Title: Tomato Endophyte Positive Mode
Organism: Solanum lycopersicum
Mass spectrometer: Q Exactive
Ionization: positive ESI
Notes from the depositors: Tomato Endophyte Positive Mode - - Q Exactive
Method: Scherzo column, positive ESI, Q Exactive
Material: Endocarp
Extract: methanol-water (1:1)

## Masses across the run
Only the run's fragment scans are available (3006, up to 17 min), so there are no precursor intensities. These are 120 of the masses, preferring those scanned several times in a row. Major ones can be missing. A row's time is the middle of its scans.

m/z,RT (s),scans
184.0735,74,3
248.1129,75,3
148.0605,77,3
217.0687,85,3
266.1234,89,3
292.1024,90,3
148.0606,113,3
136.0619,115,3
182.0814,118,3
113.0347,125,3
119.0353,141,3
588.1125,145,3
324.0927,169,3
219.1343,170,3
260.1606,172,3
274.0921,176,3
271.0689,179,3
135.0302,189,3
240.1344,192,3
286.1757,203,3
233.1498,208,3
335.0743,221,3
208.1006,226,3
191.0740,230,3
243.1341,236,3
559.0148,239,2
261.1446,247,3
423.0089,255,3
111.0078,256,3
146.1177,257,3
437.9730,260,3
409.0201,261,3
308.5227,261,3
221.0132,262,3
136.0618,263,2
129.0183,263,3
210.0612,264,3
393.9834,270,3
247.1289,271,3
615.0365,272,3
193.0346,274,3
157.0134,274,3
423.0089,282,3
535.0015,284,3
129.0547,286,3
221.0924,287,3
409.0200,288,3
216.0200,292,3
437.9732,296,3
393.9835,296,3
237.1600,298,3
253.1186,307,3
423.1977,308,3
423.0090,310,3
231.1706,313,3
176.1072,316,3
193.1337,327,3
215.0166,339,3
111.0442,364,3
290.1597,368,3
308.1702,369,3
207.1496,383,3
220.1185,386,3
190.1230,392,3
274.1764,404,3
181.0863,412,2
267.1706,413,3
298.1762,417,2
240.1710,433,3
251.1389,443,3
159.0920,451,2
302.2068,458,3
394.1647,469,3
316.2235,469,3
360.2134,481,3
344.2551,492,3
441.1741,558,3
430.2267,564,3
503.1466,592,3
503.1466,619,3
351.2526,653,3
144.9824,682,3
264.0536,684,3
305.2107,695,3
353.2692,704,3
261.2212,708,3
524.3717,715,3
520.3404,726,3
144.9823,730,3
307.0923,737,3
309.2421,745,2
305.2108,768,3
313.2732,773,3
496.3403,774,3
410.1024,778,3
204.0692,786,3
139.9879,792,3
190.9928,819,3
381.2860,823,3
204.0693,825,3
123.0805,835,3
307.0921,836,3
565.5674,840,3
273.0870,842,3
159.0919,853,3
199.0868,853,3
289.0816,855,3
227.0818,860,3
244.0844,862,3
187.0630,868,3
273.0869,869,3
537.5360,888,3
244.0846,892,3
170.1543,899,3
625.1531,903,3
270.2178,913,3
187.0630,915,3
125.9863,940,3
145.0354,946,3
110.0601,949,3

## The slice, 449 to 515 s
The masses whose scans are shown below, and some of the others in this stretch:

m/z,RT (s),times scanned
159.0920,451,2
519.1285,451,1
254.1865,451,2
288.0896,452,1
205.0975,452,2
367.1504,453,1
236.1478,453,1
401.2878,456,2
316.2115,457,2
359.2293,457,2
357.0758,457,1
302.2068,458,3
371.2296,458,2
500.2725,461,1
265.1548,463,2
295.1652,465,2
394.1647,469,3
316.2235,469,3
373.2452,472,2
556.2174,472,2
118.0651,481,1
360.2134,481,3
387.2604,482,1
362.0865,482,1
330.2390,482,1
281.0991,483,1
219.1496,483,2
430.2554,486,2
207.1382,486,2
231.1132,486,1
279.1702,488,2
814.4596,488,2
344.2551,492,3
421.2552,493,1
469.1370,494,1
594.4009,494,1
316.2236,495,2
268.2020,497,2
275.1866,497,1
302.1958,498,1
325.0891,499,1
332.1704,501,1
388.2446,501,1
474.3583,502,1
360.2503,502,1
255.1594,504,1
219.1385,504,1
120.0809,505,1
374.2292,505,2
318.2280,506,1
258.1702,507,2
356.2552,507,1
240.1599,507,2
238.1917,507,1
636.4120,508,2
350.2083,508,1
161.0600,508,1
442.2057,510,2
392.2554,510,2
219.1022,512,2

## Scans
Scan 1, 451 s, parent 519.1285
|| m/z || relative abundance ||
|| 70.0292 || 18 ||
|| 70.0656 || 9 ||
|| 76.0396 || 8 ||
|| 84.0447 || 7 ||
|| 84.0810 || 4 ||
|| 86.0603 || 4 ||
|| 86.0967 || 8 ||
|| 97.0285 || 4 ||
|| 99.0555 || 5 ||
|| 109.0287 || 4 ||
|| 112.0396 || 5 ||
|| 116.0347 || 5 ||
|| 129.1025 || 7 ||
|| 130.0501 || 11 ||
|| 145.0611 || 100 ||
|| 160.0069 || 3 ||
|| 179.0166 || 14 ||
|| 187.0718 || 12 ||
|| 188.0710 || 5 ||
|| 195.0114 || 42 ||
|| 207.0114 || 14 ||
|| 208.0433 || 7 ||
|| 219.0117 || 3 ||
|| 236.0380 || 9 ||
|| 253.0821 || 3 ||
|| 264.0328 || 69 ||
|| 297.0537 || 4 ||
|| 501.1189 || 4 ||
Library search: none. Formula candidates: C20H27N2O12S+ 0.19. Low-mass fragments fit 145.0611 C5H9N2O3+, 130.0501 C5H8NO3+, 129.1025 C6H13N2O+, 99.0555 C4H7N2O+, 86.0967 C5H12N+, 84.0447 C4H6NO+, 76.0396 C2H6NO2+, 70.0656 C4H8N+, 70.0292 C3H4NO+.

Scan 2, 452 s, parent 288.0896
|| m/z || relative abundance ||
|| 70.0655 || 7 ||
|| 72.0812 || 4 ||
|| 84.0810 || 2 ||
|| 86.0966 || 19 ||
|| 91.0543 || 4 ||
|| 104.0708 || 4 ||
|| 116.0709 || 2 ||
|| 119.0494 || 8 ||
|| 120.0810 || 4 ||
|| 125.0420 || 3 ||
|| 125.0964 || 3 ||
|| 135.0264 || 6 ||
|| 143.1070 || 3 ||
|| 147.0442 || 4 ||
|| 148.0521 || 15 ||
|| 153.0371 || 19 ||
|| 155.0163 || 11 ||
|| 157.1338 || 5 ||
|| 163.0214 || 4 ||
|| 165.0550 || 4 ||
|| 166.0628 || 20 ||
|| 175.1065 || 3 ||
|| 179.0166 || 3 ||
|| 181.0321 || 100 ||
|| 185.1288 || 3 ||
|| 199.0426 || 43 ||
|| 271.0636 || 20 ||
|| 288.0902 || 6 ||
C12H18NO5S+; most likely C12H17NO5S as [M+H]+. No structure assigned. Class: Carboxylic acids and derivatives.
Chance of each structure for C12H17NO5S [M+H]+: NC(CSc1cc(CCCO)cc(O)c1O)C(=O)O (in silico), p=0.11; something else, p=0.89
Peak formulas, by exact mass: 288.0902 precursor; 271.0636 C12H15O5S+; 199.0426 C9H11O3S+; 181.0321 C9H9O2S+; 166.0628 C9H10O3+•; 155.0163 C7H7O2S+; 153.0371 C8H9OS+; 148.0521 C9H8O2+•; 135.0264 C8H7S+; 120.0810 C8H10N+; 119.0494 C8H7O+; 104.0708 C4H10NO2+; 91.0543 C7H7+; 86.0966 C5H12N+; 72.0812 C4H10N+; 70.0655 C4H8N+

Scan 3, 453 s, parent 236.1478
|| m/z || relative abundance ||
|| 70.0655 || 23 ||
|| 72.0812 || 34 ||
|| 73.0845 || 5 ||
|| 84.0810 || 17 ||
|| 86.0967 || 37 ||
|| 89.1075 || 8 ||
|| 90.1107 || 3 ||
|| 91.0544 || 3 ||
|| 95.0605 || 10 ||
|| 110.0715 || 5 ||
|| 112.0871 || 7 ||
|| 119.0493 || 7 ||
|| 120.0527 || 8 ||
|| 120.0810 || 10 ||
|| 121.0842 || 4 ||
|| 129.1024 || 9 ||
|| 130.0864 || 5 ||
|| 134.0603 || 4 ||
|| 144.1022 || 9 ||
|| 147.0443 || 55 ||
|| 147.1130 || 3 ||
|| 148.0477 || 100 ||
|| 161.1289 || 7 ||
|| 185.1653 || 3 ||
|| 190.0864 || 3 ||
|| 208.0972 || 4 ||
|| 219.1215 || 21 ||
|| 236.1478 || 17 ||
Ion formula C13H19N2O2+; adduct and structure open. Class: Cinnamic acids and derivatives. The selected precursor is its M+1 isotope peak.

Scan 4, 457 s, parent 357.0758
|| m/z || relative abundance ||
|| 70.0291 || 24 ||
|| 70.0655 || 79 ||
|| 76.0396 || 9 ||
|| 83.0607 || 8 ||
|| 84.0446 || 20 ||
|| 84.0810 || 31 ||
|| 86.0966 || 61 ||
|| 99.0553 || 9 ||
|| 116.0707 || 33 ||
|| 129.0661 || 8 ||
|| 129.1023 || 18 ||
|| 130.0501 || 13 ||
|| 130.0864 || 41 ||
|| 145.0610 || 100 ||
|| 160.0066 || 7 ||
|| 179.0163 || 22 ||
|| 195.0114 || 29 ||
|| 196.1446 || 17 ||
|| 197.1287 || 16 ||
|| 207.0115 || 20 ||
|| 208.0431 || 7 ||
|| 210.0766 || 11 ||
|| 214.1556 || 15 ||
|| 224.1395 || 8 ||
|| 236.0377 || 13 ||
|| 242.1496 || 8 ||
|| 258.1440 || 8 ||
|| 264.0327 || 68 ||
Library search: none. Formula candidates: C14H17N2O7S+ 0.65. The first would be C14H16N2O7S as [M+H]+. Under C14H17N2O7S+: peaks explained: 264.0327 C12H10NO4S+, 236.0377 C11H10NO3S+, 210.0766 C10H12NO4+, 208.0431 C10H10NO2S+, 207.0115 C10H7O3S+, 195.0114 C9H7O3S+, 179.0163 C9H7O2S+, 160.0066 C5H6NO3S+, 145.0610 C5H9N2O3+, 130.0864 C6H12NO2+, 130.0501 C5H8NO3+, 129.1023 C6H13N2O+, 129.0661 C5H9N2O2+, 116.0707 C5H10NO2+, 99.0553 C4H7N2O+, 86.0966 C5H12N+, 84.0810 C5H10N+, 84.0446 C4H6NO+, 83.0607 C4H7N2+, 76.0396 C2H6NO2+, 70.0655 C4H8N+, 70.0291 C3H4NO+.

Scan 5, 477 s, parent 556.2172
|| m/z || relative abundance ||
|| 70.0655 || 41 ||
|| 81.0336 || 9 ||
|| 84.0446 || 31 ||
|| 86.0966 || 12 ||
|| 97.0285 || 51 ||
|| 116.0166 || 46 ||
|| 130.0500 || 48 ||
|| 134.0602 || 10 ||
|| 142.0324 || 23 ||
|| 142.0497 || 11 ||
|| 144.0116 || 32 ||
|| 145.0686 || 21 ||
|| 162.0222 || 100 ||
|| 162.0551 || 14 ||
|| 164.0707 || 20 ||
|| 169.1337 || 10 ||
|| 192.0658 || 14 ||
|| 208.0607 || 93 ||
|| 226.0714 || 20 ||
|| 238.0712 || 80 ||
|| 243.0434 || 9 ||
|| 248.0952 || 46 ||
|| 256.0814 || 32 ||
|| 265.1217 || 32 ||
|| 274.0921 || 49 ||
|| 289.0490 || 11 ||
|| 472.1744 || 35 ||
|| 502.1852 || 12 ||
C21H38N3O12S+; most likely C21H37N3O12S as [M+H]+. No structure assigned. Class: Carboxylic acids and derivatives. A better scan would help confirm this.
Peak formulas, by exact mass: 502.1852 C21H32N3O9S+; 472.1744 C20H30N3O8S+; 274.0921 C11H16NO7+; 256.0814 C11H14NO6+; 248.0952 C10H18NO4S+; 238.0712 C11H12NO5+; 226.0714 C10H12NO5+; 208.0607 C10H10NO4+; 192.0658 C10H10NO3+; 169.1337 C9H17N2O+; 164.0707 C9H10NO2+; 162.0551 C9H8NO2+; 162.0222 C5H8NO3S+; 145.0686 C7H13OS+; 144.0116 C5H6NO2S+; 142.0497 C6H8NO3+; 142.0324 C6H8NOS+; 134.0602 C8H8NO+; 130.0500 C5H8NO3+; 116.0166 C4H6NOS+; 97.0285 C5H5O2+; 86.0966 C5H12N+; 84.0446 C4H6NO+; 81.0336 C5H5O+; 70.0655 C4H8N+

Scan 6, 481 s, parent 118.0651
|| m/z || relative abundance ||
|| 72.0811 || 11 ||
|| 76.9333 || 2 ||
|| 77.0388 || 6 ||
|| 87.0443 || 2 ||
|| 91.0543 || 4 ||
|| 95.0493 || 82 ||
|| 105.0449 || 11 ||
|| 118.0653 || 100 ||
Ion formula C8H8N+; adduct and structure open. A better scan would help confirm this.

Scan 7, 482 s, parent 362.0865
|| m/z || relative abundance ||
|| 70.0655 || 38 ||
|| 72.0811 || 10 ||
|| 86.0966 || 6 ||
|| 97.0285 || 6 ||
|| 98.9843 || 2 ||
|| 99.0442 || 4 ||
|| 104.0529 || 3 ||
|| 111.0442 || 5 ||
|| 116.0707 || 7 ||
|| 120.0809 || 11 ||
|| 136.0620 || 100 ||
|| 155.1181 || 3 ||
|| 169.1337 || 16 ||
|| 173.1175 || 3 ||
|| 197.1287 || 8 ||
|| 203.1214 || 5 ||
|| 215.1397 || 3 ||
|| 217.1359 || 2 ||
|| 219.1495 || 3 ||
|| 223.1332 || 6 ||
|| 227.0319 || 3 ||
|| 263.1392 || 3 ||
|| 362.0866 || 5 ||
C11H17N5O7P+; most likely C11H16N5O7P as [M+H]+. No structure assigned.
Chance of each structure for C11H16N5O7P [M+H]+: 2'-O-methyladenosine 5'-monophosphate, COC1C(O)C(COP(=O)(O)O)OC1n1cnc2c(N)ncnc21, p=0.08; COC1C(OP(=O)(O)O)C(CO)OC1n1cnc2c(N)ncnc21, p=0.08; something else, p=0.84
Peak formulas, by exact mass: 362.0866 precursor; 197.1287 C10H17N2O2+; 169.1337 C9H17N2O+; 136.0620 C5H6N5+; 120.0809 C8H10N+; 116.0707 C5H10NO2+; 111.0442 C6H7O2+; 99.0442 C5H7O2+; 97.0285 C5H5O2+; 86.0966 C5H12N+; 72.0811 C4H10N+; 70.0655 C4H8N+

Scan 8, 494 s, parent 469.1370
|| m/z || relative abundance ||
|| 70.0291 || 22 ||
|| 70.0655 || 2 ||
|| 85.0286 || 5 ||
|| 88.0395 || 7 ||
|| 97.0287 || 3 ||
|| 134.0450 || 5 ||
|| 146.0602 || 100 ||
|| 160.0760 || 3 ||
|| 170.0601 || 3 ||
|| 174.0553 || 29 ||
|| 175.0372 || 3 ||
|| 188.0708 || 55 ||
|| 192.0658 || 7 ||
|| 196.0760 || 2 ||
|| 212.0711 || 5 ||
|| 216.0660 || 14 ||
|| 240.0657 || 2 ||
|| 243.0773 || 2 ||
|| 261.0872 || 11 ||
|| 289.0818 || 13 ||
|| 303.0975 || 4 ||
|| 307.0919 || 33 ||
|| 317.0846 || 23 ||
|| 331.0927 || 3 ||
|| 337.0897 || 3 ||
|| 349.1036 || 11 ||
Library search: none. Formula: undetermined. Low-mass fragments fit 88.0395 C3H6NO2+, 70.0291 C3H4NO+.

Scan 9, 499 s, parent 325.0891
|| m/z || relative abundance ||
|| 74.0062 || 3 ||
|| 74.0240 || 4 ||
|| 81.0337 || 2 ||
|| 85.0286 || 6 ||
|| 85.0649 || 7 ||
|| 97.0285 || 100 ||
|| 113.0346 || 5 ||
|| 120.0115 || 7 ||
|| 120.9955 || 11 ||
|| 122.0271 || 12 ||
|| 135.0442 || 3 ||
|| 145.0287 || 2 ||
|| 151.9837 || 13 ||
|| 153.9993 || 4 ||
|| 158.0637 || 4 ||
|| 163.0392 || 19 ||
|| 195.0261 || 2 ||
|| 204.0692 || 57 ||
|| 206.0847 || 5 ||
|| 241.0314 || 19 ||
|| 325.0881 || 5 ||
C11H21N2O5S2+; most likely C11H20N2O5S2 as [M+H]+. No structure assigned. Class: Carboxylic acids and derivatives. A better scan would help confirm this.
Chance of each structure for C11H20N2O5S2 [M+H]+: CCCCC(=O)NC(CSSCC(N)C(=O)O)C(=O)O (in silico), p=0.18; something else, p=0.82
Peak formulas, by exact mass: 325.0881 precursor; 241.0314 C6H13N2O4S2+; 206.0847 C8H16NO3S+; 204.0692 C8H14NO3S+; 163.0392 C9H7O3+; 158.0637 C7H12NOS+; 153.9993 C3H8NO2S2+; 151.9837 C3H6NO2S2+; 122.0271 C3H8NO2S+; 120.9955 C3H5O3S+; 120.0115 C3H6NO2S+; 113.0346 C4H5N2O2+; 97.0285 C5H5O2+; 85.0649 C5H9O+; 85.0286 C4H5O2+

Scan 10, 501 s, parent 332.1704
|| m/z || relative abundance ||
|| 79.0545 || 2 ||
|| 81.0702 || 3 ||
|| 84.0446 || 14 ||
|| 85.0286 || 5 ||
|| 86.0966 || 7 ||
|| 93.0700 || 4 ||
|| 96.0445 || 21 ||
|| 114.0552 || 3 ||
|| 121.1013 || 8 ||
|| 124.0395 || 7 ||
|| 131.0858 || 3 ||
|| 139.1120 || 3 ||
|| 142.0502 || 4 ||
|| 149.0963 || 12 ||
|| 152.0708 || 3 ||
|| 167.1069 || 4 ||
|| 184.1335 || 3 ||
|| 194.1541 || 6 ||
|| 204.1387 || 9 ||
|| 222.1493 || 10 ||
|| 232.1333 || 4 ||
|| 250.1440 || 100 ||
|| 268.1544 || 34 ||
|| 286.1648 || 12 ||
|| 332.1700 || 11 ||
Ion formula C15H26NO7+; adduct and structure open. Class: Carboxylic acids and derivatives.
Peak formulas, by exact mass: 332.1700 precursor; 286.1648 C14H24NO5+; 268.1544 C14H22NO4+; 250.1440 C14H20NO3+; 222.1493 C13H20NO2+; 204.1387 C13H18NO+; 194.1541 C12H20NO+; 167.1069 C10H15O2+; 149.0963 C10H13O+; 124.0395 C6H6NO2+; 121.1013 C9H13+; 96.0445 C5H6NO+; 93.0700 C7H9+; 86.0966 C5H12N+; 85.0286 C4H5O2+; 84.0446 C4H6NO+

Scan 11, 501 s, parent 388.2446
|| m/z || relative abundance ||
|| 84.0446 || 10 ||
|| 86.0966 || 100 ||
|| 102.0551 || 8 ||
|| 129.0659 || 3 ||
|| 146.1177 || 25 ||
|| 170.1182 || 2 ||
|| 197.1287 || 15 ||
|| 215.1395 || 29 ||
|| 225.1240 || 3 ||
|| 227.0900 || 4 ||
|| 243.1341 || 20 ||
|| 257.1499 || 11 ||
C18H34N3O6+; most likely C18H33N3O6 as [M+H]+. No structure assigned. Class: Polypeptides.
Peak formulas, by exact mass: 257.1499 C12H21N2O4+; 243.1341 C11H19N2O4+; 215.1395 C10H19N2O3+; 197.1287 C10H17N2O2+; 146.1177 C7H16NO2+; 102.0551 C4H8NO2+; 86.0966 C5H12N+; 84.0446 C4H6NO+

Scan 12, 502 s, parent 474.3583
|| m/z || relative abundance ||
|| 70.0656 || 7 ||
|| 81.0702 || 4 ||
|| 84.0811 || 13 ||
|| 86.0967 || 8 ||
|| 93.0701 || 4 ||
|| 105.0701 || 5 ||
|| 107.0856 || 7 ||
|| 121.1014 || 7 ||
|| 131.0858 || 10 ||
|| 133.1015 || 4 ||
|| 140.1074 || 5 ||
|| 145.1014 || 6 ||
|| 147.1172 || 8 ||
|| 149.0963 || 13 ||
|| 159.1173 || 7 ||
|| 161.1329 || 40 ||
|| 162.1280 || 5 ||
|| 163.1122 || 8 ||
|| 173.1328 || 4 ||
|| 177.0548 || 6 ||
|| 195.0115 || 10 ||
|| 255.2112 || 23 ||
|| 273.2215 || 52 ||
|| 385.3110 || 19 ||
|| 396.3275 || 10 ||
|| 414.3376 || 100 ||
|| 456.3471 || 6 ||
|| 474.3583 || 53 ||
Ion formula C29H48NO4+; adduct and structure open. Class: Steroids and steroid derivatives.
Peak formulas, by exact mass: 474.3583 precursor; 456.3471 C29H46NO3+; 414.3376 C27H44NO2+; 396.3275 C27H42NO+; 385.3110 C26H41O2+; 273.2215 C19H29O+; 255.2112 C19H27+; 177.0548 C10H9O3+; 163.1122 C11H15O+; 162.1280 C11H16N+; 161.1329 C12H17+; 159.1173 C12H15+; 149.0963 C10H13O+; 147.1172 C11H15+; 145.1014 C11H13+; 140.1074 C8H14NO+; 131.0858 C10H11+; 121.1014 C9H13+; 107.0856 C8H11+; 105.0701 C8H9+; 86.0967 C5H12N+; 84.0811 C5H10N+; 70.0656 C4H8N+

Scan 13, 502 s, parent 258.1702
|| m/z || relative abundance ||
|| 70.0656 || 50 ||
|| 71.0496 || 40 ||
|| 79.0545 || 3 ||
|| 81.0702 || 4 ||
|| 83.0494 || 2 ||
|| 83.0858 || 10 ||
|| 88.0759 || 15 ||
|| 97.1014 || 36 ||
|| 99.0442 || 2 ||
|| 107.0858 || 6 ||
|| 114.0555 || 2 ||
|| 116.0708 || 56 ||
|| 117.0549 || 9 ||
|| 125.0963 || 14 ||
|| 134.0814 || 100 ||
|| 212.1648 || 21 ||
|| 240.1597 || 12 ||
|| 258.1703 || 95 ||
Ion formula C13H24NO4+; adduct and structure open.
Peak formulas, by exact mass: 258.1703 precursor; 240.1597 C13H22NO3+; 212.1648 C12H22NO2+; 134.0814 C5H12NO3+; 125.0963 C8H13O+; 117.0549 C5H9O3+; 116.0708 C5H10NO2+; 107.0858 C8H11+; 97.1014 C7H13+; 88.0759 C4H10NO+; 83.0858 C6H11+; 71.0496 C4H7O+; 70.0656 C4H8N+

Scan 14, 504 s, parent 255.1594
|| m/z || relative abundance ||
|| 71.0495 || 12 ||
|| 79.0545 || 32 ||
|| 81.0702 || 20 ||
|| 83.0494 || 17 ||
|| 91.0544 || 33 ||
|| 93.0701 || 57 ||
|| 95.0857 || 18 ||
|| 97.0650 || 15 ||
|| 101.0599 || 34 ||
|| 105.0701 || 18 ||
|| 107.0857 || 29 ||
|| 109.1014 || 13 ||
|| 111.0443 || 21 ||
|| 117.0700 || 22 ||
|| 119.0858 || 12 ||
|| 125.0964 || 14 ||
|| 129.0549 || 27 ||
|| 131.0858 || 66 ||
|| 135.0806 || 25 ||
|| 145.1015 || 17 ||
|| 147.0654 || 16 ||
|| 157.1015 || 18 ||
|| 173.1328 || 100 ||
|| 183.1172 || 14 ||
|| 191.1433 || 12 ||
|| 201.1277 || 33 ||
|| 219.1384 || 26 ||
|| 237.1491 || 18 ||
Ion formula C14H23O4+; adduct and structure open.
Peak formulas, by exact mass: 237.1491 C14H21O3+; 219.1384 C14H19O2+; 201.1277 C14H17O+; 191.1433 C13H19O+; 183.1172 C14H15+; 173.1328 C13H17+; 157.1015 C12H13+; 147.0654 C6H11O4+; 145.1015 C11H13+; 135.0806 C9H11O+; 131.0858 C10H11+; 129.0549 C6H9O3+; 125.0964 C8H13O+; 119.0858 C9H11+; 117.0700 C9H9+; 111.0443 C6H7O2+; 109.1014 C8H13+; 107.0857 C8H11+; 105.0701 C8H9+; 101.0599 C5H9O2+; 97.0650 C6H9O+; 95.0857 C7H11+; 93.0701 C7H9+; 91.0544 C7H7+; 83.0494 C5H7O+; 81.0702 C6H9+; 79.0545 C6H7+; 71.0495 C4H7O+

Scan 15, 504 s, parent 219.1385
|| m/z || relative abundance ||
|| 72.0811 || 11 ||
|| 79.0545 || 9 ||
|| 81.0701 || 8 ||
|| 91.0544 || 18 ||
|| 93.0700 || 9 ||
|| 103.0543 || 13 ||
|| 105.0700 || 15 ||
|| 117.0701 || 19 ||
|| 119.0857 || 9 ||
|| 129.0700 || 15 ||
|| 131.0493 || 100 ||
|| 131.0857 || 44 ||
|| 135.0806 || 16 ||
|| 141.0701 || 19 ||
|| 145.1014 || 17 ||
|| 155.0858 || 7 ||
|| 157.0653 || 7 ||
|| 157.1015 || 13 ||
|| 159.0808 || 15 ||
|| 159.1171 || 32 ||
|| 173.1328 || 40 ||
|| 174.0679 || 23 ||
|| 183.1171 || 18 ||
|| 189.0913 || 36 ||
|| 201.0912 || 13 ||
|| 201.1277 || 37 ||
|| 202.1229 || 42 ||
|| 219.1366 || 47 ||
Ion formula C14H19O2+; adduct and structure open.
Peak formulas, by exact mass: 219.1366 precursor; 201.1277 C14H17O+; 189.0913 C12H13O2+; 183.1171 C14H15+; 173.1328 C13H17+; 159.1171 C12H15+; 159.0808 C11H11O+; 157.1015 C12H13+; 157.0653 C11H9O+; 155.0858 C12H11+; 145.1014 C11H13+; 141.0701 C11H9+; 135.0806 C9H11O+; 131.0857 C10H11+; 131.0493 C9H7O+; 129.0700 C10H9+; 119.0857 C9H11+; 117.0701 C9H9+; 105.0700 C8H9+; 103.0543 C8H7+; 93.0700 C7H9+; 91.0544 C7H7+; 81.0701 C6H9+; 79.0545 C6H7+

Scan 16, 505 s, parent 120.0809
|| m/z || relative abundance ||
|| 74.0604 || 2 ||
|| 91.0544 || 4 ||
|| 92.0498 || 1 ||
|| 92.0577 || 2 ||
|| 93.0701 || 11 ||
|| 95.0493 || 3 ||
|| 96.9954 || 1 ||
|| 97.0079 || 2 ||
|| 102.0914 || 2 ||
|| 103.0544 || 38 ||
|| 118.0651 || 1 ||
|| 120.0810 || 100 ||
Ion formula C8H10N+; adduct and structure open. Possibly formed in the source.
Peak formulas, by exact mass: 120.0810 precursor; 103.0544 C8H7+; 93.0701 C7H9+; 91.0544 C7H7+

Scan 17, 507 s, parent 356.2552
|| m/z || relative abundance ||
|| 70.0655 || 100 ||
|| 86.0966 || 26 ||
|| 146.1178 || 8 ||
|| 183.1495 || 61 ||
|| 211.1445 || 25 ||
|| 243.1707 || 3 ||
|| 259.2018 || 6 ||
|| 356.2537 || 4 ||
C18H34N3O4+; most likely C18H33N3O4 as [M+H]+. No structure assigned.
Peak formulas, by exact mass: 356.2537 precursor; 259.2018 C13H27N2O3+; 211.1445 C11H19N2O2+; 183.1495 C10H19N2O+; 146.1178 C7H16NO2+; 86.0966 C5H12N+; 70.0655 C4H8N+

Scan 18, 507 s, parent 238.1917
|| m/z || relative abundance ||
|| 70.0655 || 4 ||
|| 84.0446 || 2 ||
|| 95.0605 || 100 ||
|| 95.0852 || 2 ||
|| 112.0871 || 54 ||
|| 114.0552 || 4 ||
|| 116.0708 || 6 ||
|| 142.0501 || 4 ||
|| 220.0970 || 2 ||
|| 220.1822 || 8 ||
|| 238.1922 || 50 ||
C13H24N3O+; most likely C13H23N3O as [M+H]+. No structure assigned. Class: Fatty Acyls.
Peak formulas, by exact mass: 238.1922 precursor; 112.0871 C5H10N3+; 95.0605 C5H7N2+

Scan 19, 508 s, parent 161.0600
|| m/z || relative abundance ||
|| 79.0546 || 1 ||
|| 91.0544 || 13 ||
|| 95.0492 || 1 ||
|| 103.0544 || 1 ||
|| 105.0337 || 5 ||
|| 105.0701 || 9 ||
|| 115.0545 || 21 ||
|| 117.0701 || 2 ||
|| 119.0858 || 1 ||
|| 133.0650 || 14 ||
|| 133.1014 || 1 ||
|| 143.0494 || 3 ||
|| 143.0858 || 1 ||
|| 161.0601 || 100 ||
Ion formula C10H9O2+; adduct and structure open.
Peak formulas, by exact mass: 161.0601 precursor; 143.0494 C10H7O+; 133.0650 C9H9O+; 117.0701 C9H9+; 115.0545 C9H7+; 105.0701 C8H9+; 105.0337 C7H5O+; 103.0544 C8H7+; 91.0544 C7H7+; 79.0546 C6H7+

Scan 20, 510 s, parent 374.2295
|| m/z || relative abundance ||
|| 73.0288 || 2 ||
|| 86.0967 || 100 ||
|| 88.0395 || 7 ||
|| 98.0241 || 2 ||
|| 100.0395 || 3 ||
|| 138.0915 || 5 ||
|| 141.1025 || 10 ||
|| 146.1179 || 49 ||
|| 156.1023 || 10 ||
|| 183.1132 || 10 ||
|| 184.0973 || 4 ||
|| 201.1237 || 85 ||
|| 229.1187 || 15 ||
C17H32N3O6+; most likely C17H31N3O6 as [M+H]+. No structure assigned. Class: Polypeptides.
Peak formulas, by exact mass: 229.1187 C10H17N2O4+; 201.1237 C9H17N2O3+; 183.1132 C9H15N2O2+; 156.1023 C8H14NO2+; 146.1179 C7H16NO2+; 141.1025 C7H13N2O+; 138.0915 C8H12NO+; 88.0395 C3H6NO2+; 86.0967 C5H12N+

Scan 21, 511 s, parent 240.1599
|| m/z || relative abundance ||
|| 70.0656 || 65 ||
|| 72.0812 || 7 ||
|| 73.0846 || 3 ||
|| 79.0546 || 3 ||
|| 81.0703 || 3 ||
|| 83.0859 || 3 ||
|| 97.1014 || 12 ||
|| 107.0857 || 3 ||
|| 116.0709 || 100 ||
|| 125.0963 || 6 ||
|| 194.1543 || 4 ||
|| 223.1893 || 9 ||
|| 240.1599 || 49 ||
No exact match. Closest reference: 3-hydroxylauroyl proline, CCCCCCCCCC(O)CC(=O)N1CCCC1C(=O)O ([M+H-H2O]+ 296.2220), shifted by -56.0626 (-C4H8). That gives C13H22NO3+. The link is tentative.
Peak formulas, by exact mass: 240.1599 precursor; 194.1543 C12H20NO+; 125.0963 C8H13O+; 116.0709 C5H10NO2+; 107.0857 C8H11+; 97.1014 C7H13+; 83.0859 C6H11+; 81.0703 C6H9+; 79.0546 C6H7+; 70.0656 C4H8N+

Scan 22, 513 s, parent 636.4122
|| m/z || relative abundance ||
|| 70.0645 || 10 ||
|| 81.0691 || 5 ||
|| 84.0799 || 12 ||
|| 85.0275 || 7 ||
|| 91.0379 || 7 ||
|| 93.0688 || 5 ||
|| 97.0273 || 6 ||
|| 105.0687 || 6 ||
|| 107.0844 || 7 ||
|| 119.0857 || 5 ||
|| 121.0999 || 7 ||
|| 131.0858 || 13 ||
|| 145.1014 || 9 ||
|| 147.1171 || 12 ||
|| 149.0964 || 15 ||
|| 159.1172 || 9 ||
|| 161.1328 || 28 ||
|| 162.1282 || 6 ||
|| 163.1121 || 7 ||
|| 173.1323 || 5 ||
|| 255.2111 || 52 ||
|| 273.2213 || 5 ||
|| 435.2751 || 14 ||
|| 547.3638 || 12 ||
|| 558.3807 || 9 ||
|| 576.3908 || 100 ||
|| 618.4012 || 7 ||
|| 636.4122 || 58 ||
C35H58NO9+; most likely C35H57NO9 as [M+H]+. No structure assigned. Class: Steroids and steroid derivatives.
Chance of each structure for C35H57NO9 [M+H]+: CC(=O)OC1CC(C)CNC12OC1CC3C4CCC5CC(OC6OC(CO)C(O)C(O)C6O)CCC5(C)C4CCC3(C)C1C2C (in silico), p=0.18; something else, p=0.82
Peak formulas, by exact mass: 636.4122 precursor; 618.4012 C35H56NO8+; 576.3908 C33H54NO7+; 558.3807 C33H52NO6+; 547.3638 C32H51O7+; 435.2751 C25H39O6+; 273.2213 C19H29O+; 255.2111 C19H27+; 173.1323 C13H17+; 163.1121 C11H15O+; 162.1282 C11H16N+; 161.1328 C12H17+; 159.1172 C12H15+; 149.0964 C10H13O+; 147.1171 C11H15+; 145.1014 C11H13+; 131.0858 C10H11+; 119.0857 C9H11+; 81.0691 C6H9+; 70.0645 C4H8N+

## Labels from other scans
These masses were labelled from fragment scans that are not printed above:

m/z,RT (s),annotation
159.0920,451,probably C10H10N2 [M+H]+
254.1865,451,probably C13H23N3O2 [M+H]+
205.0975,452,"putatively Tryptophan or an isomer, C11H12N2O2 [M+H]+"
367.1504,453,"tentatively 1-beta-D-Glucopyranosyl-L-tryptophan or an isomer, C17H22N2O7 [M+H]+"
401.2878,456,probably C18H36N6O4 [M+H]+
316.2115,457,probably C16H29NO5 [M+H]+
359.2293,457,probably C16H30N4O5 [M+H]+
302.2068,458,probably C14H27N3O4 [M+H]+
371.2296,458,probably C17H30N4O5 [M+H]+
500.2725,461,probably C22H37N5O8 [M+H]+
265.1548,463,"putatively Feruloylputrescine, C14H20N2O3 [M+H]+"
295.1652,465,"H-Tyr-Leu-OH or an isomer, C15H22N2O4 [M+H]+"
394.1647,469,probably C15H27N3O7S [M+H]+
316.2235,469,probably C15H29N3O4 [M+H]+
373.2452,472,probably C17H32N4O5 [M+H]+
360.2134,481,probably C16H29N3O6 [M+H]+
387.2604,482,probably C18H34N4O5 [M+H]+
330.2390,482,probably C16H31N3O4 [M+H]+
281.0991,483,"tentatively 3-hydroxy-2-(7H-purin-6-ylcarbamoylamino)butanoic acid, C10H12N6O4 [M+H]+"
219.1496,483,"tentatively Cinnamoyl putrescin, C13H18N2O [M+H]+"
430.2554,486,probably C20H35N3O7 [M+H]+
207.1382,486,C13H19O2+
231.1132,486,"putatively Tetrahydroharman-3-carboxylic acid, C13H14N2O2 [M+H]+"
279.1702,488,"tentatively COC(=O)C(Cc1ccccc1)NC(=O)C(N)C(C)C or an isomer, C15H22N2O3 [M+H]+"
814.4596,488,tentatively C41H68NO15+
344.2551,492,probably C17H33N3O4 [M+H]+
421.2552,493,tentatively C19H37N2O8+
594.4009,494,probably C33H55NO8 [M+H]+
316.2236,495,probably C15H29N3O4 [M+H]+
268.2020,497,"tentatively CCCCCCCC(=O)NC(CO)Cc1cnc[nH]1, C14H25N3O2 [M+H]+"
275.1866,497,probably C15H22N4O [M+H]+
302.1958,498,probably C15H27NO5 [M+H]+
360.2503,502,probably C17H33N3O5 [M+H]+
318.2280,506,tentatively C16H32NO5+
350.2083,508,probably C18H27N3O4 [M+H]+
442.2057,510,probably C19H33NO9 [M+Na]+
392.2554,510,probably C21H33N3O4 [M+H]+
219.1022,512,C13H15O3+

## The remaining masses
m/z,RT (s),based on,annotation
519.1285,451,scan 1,unknown
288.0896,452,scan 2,probably C12H17NO5S [M+H]+
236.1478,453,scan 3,perhaps an isotope peak of C13H19N2O2+
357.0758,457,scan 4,unknown
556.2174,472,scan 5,probably C21H37N3O12S [M+H]+
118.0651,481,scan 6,probably C8H8N+
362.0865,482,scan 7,probably C11H16N5O7P [M+H]+
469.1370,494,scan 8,unknown
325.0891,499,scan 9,probably C11H20N2O5S2 [M+H]+
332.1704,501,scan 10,C15H26NO7+
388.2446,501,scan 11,probably C18H33N3O6 [M+H]+
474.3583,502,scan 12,C29H48NO4+
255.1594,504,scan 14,C14H23O4+
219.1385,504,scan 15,C14H19O2+
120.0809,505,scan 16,C8H10N+
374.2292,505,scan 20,probably C17H31N3O6 [M+H]+
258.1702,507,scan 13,C13H24NO4+
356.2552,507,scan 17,probably C18H33N3O4 [M+H]+
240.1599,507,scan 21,C13H22NO3+
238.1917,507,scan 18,probably C13H23N3O [M+H]+
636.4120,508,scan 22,probably C35H57NO9 [M+H]+
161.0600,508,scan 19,C10H9O2+